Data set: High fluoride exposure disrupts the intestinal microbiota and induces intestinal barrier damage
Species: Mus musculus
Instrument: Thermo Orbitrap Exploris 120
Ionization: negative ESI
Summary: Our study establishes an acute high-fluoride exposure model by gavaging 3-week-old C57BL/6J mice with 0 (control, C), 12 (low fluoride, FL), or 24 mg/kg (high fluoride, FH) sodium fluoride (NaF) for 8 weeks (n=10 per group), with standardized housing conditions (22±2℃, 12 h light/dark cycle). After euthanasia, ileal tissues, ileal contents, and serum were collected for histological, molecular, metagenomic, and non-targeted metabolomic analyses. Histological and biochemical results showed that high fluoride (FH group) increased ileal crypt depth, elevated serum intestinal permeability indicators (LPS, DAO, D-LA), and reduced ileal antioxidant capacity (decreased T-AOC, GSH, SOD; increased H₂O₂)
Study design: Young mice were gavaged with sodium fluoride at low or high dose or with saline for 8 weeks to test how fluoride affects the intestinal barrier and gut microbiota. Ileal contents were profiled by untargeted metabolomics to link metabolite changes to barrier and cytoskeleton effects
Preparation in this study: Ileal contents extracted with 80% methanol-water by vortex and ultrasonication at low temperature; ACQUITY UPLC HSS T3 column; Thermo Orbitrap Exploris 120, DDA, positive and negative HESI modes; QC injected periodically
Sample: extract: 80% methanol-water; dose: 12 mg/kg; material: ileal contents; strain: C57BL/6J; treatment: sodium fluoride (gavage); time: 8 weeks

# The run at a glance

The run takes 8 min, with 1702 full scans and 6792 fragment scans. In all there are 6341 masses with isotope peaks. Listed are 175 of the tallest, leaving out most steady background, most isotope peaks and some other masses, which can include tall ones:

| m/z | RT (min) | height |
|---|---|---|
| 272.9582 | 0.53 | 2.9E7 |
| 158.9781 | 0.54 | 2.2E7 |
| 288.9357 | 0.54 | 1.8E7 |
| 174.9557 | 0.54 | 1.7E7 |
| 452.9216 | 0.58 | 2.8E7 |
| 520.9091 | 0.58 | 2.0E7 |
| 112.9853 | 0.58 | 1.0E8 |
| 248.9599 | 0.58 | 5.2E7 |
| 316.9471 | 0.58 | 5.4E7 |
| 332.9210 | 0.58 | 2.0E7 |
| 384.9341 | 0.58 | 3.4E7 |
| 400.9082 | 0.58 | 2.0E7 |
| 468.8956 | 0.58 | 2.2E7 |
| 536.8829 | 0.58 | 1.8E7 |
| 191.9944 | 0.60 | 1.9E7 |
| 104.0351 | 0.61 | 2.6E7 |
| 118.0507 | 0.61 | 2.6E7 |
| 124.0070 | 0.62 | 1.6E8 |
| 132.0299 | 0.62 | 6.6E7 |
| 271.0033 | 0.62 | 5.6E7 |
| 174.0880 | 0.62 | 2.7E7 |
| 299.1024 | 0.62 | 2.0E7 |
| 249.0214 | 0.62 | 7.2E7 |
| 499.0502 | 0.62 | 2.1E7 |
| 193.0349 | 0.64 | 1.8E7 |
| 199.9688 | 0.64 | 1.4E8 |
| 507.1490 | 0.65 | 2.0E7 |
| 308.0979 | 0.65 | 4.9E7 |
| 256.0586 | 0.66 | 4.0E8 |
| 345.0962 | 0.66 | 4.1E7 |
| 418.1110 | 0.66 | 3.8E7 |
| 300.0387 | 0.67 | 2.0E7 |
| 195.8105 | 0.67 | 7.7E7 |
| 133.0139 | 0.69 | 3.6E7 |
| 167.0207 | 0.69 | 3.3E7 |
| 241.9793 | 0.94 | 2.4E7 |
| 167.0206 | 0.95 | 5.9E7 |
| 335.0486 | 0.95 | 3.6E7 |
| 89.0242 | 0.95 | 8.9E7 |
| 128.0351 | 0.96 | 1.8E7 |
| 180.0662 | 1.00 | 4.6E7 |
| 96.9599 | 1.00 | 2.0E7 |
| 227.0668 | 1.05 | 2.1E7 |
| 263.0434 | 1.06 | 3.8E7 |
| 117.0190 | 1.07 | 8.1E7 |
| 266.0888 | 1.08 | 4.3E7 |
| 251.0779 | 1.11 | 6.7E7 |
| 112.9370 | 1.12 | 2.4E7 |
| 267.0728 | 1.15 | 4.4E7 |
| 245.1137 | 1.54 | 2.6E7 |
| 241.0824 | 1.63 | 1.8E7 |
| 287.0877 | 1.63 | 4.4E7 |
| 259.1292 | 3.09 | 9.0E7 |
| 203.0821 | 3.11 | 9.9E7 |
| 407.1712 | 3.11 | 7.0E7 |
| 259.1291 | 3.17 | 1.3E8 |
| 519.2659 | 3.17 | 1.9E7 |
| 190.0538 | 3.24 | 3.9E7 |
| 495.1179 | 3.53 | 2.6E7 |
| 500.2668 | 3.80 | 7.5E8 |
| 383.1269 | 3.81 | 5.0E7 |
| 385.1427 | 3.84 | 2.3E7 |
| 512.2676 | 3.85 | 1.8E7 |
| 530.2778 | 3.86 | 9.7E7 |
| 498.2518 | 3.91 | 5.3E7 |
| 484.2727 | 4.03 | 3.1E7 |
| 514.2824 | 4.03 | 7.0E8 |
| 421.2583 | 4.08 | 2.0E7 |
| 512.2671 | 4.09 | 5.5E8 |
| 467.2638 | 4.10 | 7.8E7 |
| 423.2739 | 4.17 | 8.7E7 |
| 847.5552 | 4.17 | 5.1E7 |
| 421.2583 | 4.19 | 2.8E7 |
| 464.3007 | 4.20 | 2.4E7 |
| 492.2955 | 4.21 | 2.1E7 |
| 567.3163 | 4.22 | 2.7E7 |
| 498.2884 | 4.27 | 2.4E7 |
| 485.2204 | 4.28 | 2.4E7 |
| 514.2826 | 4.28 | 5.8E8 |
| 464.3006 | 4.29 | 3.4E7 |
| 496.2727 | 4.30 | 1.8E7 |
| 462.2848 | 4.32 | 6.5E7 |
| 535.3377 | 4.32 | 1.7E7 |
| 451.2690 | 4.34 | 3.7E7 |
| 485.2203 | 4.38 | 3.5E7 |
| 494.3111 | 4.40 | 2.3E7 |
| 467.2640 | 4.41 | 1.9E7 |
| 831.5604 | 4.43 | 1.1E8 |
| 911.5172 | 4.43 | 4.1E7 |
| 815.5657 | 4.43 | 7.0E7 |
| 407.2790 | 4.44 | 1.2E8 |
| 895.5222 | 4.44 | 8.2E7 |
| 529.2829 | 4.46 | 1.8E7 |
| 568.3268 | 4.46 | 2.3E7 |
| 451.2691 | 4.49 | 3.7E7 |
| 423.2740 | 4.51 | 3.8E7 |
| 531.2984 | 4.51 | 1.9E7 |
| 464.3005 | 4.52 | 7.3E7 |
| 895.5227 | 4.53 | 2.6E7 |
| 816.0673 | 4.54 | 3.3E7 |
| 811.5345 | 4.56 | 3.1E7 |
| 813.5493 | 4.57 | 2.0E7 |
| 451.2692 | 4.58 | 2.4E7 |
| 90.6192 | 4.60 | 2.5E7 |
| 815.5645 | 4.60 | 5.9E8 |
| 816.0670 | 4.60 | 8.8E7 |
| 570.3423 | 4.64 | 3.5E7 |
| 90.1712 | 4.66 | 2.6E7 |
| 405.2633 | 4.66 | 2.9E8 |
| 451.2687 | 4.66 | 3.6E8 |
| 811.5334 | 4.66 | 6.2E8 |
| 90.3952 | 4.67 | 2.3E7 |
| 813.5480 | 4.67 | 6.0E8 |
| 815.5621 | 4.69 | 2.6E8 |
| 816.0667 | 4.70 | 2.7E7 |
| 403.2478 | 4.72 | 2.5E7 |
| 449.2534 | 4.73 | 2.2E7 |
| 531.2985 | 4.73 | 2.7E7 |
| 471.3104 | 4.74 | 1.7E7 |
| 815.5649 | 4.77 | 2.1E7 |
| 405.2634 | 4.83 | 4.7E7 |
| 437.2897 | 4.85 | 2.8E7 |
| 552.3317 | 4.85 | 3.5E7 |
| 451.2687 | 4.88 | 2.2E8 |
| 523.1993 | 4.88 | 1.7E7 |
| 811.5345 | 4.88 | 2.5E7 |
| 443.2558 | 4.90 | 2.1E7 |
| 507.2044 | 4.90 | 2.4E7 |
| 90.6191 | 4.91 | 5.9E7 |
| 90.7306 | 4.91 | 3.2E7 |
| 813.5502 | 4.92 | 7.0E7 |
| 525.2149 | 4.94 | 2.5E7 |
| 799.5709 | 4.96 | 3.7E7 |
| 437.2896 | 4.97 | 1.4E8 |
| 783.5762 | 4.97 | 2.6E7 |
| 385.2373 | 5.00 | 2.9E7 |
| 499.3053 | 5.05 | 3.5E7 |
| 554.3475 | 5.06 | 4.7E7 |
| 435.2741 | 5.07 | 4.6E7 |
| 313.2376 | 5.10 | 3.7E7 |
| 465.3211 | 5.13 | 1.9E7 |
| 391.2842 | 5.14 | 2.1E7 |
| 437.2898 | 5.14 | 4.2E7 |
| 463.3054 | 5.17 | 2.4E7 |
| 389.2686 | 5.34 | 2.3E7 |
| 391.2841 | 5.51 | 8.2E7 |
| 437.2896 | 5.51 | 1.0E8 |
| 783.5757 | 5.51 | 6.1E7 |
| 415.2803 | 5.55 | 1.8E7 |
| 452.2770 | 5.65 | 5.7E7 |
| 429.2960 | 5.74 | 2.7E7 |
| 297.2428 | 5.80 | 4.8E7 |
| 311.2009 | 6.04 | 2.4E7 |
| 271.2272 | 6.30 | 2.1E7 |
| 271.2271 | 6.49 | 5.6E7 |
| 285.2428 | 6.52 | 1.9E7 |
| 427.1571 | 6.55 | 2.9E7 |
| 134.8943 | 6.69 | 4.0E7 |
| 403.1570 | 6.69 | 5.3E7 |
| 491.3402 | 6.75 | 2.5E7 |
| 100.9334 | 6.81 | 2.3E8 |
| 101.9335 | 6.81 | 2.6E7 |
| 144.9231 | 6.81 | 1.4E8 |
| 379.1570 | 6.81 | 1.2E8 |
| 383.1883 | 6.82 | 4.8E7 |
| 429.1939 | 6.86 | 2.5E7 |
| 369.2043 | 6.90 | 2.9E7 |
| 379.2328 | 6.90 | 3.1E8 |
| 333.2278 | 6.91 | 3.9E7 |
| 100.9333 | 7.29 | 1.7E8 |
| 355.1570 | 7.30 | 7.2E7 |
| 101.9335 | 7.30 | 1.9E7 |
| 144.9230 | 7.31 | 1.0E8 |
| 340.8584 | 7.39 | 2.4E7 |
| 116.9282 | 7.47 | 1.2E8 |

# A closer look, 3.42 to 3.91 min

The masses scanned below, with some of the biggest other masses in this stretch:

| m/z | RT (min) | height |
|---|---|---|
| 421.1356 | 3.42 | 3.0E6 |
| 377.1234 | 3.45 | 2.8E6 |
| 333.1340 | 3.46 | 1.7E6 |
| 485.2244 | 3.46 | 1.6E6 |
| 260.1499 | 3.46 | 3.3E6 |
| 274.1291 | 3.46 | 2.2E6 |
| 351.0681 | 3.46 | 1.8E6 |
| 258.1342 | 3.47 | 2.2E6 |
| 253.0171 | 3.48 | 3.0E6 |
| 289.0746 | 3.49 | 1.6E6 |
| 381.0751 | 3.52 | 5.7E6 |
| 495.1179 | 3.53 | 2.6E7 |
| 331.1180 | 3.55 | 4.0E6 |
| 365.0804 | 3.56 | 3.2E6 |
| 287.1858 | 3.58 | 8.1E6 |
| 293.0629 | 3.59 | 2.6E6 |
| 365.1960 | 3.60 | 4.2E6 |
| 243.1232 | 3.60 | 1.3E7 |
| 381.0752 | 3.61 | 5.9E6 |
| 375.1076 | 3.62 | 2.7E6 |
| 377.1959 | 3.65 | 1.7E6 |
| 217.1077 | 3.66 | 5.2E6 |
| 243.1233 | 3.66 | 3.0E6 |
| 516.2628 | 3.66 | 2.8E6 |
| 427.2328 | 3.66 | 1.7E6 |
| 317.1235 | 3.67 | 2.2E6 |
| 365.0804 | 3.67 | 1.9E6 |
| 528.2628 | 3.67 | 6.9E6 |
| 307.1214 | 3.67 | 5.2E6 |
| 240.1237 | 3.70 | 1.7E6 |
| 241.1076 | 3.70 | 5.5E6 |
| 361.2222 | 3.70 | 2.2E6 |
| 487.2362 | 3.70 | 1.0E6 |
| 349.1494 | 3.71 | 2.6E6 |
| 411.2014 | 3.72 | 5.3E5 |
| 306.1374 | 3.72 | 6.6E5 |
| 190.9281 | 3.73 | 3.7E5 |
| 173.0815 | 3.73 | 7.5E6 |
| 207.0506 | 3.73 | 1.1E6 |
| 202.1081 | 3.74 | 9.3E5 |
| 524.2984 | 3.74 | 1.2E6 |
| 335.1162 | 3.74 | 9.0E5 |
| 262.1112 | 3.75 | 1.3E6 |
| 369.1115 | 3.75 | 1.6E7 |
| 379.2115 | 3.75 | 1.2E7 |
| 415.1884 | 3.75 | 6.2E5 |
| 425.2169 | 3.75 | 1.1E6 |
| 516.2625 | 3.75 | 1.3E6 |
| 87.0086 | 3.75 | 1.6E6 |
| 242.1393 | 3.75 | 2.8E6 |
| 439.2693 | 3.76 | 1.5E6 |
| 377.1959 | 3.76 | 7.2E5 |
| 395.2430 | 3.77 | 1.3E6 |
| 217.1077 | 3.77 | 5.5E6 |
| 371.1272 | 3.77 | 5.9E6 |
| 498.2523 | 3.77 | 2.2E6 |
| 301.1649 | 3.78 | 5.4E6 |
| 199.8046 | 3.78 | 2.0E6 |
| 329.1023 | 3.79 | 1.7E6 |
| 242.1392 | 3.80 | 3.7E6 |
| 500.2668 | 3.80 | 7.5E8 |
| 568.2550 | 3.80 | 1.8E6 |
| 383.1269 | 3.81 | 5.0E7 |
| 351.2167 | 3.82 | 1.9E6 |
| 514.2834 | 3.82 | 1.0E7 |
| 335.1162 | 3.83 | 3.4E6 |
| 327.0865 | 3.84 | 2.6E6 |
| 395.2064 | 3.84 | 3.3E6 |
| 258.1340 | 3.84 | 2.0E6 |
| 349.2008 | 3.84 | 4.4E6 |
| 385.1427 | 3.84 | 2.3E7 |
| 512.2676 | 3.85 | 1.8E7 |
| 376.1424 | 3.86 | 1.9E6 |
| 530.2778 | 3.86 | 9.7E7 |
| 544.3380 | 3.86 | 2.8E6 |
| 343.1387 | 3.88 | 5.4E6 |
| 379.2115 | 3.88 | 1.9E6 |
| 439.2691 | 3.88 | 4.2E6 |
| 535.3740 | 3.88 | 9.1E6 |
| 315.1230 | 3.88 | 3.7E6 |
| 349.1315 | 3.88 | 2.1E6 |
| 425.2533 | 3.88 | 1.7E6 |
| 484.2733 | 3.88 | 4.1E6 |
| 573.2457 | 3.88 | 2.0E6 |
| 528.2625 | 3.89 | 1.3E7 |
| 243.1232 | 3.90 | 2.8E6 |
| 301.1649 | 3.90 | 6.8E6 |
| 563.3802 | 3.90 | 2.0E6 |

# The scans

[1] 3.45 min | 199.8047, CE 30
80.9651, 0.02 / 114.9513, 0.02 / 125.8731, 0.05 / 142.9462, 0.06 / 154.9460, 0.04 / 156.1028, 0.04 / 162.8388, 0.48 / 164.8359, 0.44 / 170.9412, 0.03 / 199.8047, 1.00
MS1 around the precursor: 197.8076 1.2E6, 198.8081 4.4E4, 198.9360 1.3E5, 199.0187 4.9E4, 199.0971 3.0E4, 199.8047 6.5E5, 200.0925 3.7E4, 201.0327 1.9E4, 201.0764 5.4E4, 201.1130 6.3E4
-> Likely inorganic or metal-containing ion.

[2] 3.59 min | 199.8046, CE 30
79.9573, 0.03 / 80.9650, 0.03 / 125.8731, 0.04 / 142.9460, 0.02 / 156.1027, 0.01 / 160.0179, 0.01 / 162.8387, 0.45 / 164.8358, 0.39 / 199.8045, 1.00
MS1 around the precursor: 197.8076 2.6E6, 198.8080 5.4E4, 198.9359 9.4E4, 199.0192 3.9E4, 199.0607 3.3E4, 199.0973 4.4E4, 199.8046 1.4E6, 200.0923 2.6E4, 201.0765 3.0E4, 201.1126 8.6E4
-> Likely inorganic or metal-containing ion.

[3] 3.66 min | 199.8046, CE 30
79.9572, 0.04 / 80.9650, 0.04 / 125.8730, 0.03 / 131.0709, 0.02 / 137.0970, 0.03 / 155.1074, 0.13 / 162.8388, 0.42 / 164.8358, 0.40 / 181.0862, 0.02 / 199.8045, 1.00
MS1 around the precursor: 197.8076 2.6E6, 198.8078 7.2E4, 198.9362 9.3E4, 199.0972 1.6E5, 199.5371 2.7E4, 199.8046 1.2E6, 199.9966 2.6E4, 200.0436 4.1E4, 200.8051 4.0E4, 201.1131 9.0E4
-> Likely inorganic or metal-containing ion.

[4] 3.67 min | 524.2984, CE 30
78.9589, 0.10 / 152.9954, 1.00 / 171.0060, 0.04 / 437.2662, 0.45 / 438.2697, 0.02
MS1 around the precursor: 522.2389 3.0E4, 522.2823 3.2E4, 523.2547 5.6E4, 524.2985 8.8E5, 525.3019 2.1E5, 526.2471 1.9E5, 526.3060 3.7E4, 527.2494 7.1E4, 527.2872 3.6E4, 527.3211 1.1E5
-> C24H48NO9P, seen as [M-H]-: LPS 18:0. Belongs to lysophosphatidylserine.

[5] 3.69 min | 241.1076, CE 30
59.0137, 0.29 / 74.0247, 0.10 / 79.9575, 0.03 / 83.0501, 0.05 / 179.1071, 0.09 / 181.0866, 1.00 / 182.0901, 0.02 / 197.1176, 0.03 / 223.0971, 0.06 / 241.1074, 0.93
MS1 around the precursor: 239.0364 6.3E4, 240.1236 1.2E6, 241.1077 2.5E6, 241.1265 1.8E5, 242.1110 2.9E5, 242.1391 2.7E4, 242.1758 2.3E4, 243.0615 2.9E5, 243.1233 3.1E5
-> Composition C12H17O5-; not identified further.

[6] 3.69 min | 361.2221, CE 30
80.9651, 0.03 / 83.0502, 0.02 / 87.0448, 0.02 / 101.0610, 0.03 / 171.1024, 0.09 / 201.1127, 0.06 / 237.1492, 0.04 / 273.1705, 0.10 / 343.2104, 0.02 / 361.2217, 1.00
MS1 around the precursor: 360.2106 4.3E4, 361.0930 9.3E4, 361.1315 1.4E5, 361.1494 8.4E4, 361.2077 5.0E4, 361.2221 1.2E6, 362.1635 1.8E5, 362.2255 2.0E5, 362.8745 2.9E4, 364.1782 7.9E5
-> C18H33O7-; most likely C18H34O7 as [M-H]-. No structure assigned.

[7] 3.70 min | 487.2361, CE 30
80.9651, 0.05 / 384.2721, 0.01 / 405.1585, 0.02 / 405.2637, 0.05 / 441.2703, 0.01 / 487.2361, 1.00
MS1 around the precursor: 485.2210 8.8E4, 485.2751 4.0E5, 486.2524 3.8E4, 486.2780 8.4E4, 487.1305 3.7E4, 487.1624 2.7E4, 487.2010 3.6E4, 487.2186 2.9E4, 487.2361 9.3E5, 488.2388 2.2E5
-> Assigned product ions: 405.2637 C24H37O5-, 405.1585 C18H29O8S-, 80.9651 HO3S-. Ion formula probably C24H39O8S-. Likely class: Steroids and steroid derivatives.

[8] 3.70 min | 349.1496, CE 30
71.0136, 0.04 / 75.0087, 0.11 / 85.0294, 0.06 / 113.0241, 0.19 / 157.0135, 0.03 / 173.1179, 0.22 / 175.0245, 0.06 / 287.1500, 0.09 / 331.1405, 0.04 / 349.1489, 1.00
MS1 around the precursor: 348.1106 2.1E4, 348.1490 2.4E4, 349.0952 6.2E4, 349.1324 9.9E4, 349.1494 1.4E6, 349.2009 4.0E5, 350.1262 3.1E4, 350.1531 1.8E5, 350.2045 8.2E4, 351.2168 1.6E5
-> Composition C15H25O9-; not identified further.

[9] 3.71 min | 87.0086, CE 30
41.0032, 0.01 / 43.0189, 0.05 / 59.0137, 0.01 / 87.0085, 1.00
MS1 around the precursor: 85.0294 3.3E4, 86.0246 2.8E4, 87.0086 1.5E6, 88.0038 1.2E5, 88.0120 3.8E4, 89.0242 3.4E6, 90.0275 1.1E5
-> Fragment formulas: 59.0137 C2H3O2-, 43.0189 C2H3O-, 41.0032 C2HO-. Composition C3H3O3-; not identified further.

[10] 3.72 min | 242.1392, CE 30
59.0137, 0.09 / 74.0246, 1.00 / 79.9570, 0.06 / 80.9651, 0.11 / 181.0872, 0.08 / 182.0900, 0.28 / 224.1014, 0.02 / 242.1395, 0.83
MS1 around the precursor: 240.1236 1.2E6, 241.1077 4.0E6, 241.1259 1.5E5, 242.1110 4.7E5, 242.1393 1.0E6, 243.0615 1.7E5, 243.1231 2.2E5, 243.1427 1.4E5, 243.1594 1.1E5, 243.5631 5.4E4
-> C12H20NO4-; most likely C12H21NO4 as [M-H]-. No structure assigned. Likely class: Carboxylic acids and derivatives.

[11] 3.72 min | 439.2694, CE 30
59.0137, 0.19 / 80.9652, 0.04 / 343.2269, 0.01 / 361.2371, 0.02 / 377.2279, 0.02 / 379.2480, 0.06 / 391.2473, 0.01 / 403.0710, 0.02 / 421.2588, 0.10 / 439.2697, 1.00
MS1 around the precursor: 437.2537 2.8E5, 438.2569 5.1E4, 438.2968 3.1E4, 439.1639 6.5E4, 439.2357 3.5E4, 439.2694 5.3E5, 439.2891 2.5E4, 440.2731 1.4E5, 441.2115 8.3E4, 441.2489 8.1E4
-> Composition C24H39O7-; not identified further.

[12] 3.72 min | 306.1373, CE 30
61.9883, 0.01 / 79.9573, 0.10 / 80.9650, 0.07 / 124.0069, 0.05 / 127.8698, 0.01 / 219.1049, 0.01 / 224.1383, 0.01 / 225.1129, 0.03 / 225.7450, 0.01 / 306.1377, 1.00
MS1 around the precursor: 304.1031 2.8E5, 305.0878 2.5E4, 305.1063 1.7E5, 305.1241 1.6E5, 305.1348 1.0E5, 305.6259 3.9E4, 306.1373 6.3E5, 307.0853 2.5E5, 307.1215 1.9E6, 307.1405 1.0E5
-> Assigned ions: 124.0069 C2H6NO3S-, 80.9650 HO3S-. C13H24NO5S-; most likely C13H25NO5S as [M-H]-. No structure assigned.
Possible structures for C13H25NO5S [M-H]- (probability): CC(=O)CCCCCCCCC(=O)NCCS(=O)(=O)O (in silico) (11%) | other (89%)

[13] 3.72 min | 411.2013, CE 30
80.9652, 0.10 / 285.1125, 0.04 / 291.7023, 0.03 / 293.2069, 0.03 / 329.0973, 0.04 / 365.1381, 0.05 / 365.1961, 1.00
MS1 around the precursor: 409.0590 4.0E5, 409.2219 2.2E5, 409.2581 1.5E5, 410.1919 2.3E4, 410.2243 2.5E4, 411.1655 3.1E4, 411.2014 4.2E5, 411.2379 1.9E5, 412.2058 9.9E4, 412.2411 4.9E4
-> Composition C21H31O8-; not identified further.

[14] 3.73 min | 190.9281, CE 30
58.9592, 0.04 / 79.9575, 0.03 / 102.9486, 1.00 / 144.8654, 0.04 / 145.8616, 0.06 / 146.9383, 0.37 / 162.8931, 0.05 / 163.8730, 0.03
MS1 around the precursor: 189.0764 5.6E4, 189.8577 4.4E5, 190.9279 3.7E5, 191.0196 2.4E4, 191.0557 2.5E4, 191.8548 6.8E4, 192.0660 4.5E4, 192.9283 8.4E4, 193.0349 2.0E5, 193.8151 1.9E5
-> Likely inorganic or metal-containing ion.

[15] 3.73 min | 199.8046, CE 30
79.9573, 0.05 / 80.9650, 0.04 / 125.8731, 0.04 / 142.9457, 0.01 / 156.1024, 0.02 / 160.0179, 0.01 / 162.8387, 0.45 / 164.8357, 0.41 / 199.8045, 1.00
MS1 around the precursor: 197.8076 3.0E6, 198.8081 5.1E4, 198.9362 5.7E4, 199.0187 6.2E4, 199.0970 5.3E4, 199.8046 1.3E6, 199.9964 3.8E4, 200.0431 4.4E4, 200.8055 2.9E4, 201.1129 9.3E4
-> Likely inorganic or metal-containing ion.

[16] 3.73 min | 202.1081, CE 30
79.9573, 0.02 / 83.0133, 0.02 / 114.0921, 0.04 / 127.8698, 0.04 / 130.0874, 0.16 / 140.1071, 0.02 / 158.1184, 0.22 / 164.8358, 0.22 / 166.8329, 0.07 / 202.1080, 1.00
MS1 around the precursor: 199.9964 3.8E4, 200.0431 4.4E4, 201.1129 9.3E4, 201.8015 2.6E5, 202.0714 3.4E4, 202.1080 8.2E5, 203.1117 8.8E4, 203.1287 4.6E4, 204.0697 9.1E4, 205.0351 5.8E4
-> C9H16NO4-; most likely C9H17NO4 as [M-H]-. No structure assigned. Likely class: Carboxylic acids and derivatives.

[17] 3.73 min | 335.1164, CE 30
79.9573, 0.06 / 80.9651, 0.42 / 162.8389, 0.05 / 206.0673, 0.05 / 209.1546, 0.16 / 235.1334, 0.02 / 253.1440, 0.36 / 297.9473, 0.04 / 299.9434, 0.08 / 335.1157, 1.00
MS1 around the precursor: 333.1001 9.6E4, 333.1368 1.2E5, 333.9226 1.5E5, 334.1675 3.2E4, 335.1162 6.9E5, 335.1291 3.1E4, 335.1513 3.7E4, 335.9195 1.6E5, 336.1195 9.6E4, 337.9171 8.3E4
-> Candidate ion formulas, none certain: C14H23O7S- 0.89. If right, neutral C14H24O7S, [M-H]-.

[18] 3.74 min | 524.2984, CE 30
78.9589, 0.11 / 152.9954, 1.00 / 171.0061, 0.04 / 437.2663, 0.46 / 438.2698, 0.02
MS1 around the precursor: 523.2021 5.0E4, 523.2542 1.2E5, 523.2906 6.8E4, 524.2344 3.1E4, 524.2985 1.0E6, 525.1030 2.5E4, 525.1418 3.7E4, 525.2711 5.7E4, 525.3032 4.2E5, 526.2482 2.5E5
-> C24H48NO9P, seen as [M-H]-: LPS 18:0. (lysophosphatidylserine)

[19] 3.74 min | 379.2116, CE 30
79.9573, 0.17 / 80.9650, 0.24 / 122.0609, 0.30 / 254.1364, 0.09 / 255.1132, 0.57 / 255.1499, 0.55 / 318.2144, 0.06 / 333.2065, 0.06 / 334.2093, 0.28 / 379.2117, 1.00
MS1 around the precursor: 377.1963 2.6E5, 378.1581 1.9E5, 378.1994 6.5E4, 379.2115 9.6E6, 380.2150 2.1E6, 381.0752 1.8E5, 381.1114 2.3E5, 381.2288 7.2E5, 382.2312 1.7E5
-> Neutral losses: CH2O2 to 333.2065. Composition C21H31O6-; not identified further. A better scan would help confirm this. Some main peaks are unassigned, so the spectrum may be mixed.

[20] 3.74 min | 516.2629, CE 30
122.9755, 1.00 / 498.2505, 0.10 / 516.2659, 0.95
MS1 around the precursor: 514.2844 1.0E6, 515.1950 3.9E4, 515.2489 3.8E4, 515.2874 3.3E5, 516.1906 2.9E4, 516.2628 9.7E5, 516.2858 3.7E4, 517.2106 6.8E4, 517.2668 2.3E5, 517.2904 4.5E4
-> Candidate ion formulas, none certain: C25H42NO8S- 0.59. If right, neutral C25H43NO8S, [M-H]-.

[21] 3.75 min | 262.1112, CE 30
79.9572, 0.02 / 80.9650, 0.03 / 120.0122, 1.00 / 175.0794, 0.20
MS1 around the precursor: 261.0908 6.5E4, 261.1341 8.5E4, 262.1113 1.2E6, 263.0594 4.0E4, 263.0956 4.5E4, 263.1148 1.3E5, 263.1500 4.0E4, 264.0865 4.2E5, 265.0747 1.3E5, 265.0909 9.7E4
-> Fragments: 175.0794 C8H15O2S-, 120.0122 C3H6NO2S-. C11H20NO4S-; most likely C11H21NO4S as [M-H]-. No structure assigned. Likely class: Carboxylic acids and derivatives.
Possible structures for C11H21NO4S [M-H]- (probability): CCCCCC(CC(=O)O)SCC(N)C(=O)O (in silico) (18%) | other (82%)

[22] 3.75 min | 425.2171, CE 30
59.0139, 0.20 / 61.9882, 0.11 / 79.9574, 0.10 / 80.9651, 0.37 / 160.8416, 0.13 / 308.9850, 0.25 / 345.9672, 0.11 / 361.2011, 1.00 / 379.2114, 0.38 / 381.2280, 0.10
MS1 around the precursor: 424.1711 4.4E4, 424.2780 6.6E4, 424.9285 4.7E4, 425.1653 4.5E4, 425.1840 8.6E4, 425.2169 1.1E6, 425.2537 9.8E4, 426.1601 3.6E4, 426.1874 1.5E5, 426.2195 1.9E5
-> Elutes with scan 19, and the two masses fit one molecule, C21H32O6, as [M-H]- there and [M+HCOO]- here. That would make the ion C22H33O8-.

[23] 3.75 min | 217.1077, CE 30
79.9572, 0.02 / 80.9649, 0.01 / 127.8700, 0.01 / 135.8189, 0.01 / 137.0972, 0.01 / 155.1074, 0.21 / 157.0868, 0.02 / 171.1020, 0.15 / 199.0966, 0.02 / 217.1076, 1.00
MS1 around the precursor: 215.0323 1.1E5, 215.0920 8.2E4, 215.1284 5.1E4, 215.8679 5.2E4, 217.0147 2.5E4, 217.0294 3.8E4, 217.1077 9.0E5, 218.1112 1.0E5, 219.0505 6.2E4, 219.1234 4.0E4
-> Losses: CH2O2 (formic acid (or H2O + CO)) to 171.1020. Tentative: 4-hydroxydecanedioic acid (C10H18O5, [M-H]-), OC(=O)CCC(O)CCCCCC(=O)O, or a close isomer.

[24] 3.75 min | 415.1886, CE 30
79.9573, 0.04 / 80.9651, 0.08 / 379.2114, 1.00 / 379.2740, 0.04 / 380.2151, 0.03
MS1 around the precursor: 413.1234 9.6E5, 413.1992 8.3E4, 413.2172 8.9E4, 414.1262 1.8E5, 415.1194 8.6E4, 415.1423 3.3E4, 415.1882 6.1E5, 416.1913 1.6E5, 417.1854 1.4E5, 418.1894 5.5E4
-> Elutes with scan 19, and the two masses fit one molecule, C21H32O6, as [M-H]- there and [M+Cl]- here. That would make the ion C21H32ClO6-.

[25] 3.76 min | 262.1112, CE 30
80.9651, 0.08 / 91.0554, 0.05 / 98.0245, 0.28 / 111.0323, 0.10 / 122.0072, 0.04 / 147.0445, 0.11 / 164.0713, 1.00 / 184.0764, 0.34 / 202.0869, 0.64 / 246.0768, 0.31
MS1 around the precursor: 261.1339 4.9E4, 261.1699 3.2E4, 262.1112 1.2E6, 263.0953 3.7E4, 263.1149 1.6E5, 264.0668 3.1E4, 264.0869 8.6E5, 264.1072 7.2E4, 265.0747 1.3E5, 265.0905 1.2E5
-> Composition C11H20NO4S-; not identified further. Likely class: Carboxylic acids and derivatives. A better scan would help confirm this.

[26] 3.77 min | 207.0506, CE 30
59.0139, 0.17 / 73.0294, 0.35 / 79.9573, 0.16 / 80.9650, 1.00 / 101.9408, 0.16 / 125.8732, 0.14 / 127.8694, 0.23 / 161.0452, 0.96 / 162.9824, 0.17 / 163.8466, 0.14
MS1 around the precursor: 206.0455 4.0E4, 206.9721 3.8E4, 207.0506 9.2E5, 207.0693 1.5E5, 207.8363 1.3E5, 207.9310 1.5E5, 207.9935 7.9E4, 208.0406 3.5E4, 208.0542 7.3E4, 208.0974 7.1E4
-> Neutral losses: CH2O2 to 161.0452. Composition C7H11O7-; not identified further. Some main peaks are unassigned, so the spectrum may be mixed.

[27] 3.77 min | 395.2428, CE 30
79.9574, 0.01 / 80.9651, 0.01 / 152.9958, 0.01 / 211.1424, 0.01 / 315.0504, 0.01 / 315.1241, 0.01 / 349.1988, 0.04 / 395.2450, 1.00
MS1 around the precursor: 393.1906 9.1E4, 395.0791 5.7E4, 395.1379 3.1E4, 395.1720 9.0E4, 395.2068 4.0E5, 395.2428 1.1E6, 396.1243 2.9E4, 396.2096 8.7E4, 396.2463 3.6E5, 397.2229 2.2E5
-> Ion formula probably C22H35O6-.

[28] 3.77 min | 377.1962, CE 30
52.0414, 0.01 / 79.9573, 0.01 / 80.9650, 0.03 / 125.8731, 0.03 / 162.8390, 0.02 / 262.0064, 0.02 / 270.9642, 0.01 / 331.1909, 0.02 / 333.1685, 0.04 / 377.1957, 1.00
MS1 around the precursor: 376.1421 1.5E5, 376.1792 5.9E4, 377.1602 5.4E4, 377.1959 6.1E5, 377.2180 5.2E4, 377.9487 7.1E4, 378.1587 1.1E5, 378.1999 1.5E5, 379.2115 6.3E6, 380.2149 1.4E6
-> Neutral losses: CH2O2 to 331.1909. Ion formula probably C21H29O6-.

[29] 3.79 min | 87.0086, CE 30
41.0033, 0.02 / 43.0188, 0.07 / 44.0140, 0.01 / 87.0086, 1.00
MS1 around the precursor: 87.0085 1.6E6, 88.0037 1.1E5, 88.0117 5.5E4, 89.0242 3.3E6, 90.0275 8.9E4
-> Assigned product ions: 43.0188 C2H3O-, 41.0033 C2HO-. Composition C3H3O3-; not identified further.

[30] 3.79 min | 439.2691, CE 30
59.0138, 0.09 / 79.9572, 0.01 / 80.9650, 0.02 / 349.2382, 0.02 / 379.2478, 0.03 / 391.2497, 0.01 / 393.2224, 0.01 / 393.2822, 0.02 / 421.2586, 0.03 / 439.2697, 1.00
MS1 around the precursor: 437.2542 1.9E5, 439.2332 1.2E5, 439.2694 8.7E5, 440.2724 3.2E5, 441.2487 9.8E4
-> Composition C24H39O7-; not identified further.

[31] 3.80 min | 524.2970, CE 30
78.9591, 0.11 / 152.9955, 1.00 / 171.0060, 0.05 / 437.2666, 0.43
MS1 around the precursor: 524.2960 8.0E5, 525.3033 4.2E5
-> LPS 18:0, C24H48NO9P, [M-H]- (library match). The spectrum gives chain length, not branching or attachment site.

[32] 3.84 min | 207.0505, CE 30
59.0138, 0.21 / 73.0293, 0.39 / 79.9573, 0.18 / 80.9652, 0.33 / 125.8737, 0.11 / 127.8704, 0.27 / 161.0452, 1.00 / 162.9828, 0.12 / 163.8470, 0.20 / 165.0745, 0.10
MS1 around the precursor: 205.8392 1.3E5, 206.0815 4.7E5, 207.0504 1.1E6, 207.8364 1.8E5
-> Composition C7H11O7-; not identified further.

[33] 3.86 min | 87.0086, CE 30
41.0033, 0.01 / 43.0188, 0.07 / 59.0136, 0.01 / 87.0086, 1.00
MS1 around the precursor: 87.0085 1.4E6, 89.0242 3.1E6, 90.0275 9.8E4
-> Composition C3H3O3-; not identified further.

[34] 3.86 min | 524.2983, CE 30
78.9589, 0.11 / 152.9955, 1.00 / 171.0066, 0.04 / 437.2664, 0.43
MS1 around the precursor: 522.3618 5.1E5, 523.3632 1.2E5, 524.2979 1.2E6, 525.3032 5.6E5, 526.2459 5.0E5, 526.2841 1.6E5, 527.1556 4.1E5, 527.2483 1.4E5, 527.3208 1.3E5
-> C24H48NO9P, seen as [M-H]-: LPS 18:0.

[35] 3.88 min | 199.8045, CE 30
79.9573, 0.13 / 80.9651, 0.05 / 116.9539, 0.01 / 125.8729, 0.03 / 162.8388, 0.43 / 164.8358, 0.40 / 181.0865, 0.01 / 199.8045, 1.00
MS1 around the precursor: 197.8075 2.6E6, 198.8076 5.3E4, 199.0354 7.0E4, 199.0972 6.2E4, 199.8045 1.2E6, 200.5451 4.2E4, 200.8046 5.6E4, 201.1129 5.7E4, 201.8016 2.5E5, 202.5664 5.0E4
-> Likely inorganic or metal-containing ion.

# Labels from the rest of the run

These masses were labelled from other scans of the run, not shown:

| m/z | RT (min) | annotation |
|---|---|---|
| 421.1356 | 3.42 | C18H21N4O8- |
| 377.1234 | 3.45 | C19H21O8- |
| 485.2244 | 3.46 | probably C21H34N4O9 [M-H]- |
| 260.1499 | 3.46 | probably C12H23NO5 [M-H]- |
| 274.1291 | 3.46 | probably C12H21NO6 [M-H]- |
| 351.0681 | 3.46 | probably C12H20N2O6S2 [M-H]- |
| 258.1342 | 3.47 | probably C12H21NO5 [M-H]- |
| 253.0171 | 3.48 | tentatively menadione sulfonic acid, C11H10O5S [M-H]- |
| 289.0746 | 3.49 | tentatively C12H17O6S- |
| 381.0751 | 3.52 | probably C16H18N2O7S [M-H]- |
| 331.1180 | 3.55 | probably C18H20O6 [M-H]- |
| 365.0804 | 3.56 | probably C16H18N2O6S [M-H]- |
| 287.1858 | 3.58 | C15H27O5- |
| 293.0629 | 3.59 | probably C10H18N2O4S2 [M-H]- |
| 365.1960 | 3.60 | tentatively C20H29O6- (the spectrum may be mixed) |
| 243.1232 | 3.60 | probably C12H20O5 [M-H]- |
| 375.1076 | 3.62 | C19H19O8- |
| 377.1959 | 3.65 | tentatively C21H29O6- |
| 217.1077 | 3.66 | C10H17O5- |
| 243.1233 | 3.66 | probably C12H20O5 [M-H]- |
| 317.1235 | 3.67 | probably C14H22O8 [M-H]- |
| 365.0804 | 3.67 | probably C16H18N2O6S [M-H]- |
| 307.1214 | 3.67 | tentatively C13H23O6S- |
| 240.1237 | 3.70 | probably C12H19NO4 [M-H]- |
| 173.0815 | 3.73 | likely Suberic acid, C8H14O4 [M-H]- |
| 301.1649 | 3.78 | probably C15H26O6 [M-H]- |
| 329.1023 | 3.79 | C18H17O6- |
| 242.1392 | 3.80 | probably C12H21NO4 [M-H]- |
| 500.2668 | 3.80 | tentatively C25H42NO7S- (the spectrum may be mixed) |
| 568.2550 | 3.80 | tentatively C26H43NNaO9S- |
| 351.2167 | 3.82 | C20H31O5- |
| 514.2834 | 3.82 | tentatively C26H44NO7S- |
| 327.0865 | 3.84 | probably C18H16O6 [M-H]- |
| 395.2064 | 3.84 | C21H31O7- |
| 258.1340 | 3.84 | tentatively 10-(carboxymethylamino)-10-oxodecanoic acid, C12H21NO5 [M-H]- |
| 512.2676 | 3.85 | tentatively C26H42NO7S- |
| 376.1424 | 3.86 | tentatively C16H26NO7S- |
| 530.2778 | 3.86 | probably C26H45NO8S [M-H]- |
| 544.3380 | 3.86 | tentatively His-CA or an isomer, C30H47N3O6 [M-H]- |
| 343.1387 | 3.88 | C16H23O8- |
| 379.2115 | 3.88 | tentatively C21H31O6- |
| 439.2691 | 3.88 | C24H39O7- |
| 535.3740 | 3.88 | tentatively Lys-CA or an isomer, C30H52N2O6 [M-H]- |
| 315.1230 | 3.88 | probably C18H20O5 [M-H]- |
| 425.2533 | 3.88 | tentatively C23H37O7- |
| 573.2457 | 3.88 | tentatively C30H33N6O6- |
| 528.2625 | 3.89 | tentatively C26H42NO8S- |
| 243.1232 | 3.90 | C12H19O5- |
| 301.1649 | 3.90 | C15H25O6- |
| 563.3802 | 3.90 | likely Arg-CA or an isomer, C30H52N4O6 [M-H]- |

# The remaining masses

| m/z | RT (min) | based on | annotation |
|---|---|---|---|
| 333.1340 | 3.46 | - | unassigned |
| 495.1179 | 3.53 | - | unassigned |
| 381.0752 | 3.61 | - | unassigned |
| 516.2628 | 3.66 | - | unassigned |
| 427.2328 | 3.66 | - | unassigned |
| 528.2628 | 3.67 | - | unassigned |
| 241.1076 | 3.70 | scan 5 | C12H17O5- |
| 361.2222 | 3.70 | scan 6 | probably C18H34O7 [M-H]- |
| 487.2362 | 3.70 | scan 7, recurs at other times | tentatively C24H39O8S- (perhaps background, or a peak's tail) |
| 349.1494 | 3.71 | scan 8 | C15H25O9- |
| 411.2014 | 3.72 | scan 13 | C21H31O8- |
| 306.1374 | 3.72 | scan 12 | probably C13H25NO5S [M-H]- |
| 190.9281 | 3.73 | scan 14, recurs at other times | probably an inorganic or metal-containing ion (perhaps background, or a peak's tail) |
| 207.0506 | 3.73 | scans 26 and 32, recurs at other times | probably C7H11O7- (the spectrum may be mixed) (perhaps background, or a peak's tail) |
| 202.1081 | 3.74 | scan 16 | probably C9H17NO4 [M-H]- |
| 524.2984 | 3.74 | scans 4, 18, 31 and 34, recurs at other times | putatively LPS 18:0, C24H48NO9P [M-H]- (perhaps background, or a peak's tail) |
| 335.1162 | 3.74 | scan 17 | unassigned |
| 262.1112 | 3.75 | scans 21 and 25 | probably C11H21NO4S [M-H]- |
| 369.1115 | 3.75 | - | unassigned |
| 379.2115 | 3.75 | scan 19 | probably C21H31O6- (the spectrum may be mixed), which with 425.2169 and 415.1884 fits [M-H]- of C21H32O6 |
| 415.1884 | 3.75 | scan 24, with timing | probably [M+Cl]- of the molecule that gives 379.2115 (C21H32O6) |
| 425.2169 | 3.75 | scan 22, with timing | probably [M+HCOO]- of the molecule that gives 379.2115 (C21H32O6) |
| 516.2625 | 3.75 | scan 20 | unassigned |
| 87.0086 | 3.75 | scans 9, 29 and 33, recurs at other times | C3H3O3- (perhaps background, or a peak's tail) |
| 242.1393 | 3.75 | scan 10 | probably C12H21NO4 [M-H]- |
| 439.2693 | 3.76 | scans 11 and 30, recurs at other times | C24H39O7- (perhaps background, or a peak's tail) |
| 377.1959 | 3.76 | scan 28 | tentatively C21H29O6- |
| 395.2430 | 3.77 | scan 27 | tentatively C22H35O6- |
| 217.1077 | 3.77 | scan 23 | tentatively 4-hydroxydecanedioic acid or an isomer, C10H18O5 [M-H]- |
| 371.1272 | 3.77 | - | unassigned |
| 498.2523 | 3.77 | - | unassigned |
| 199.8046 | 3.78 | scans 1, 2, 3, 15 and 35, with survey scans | probably an isotope peak of 197.8075 |
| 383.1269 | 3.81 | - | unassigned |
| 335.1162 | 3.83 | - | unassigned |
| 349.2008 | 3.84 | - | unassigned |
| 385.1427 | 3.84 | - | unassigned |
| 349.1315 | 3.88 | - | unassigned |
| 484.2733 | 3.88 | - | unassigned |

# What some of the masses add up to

- At 3.75 min, 3 masses probably come from one molecule, C21H32O6: 379.2115 [M-H]-, 425.2169 [M+HCOO]- and 415.1884 [M+Cl]-.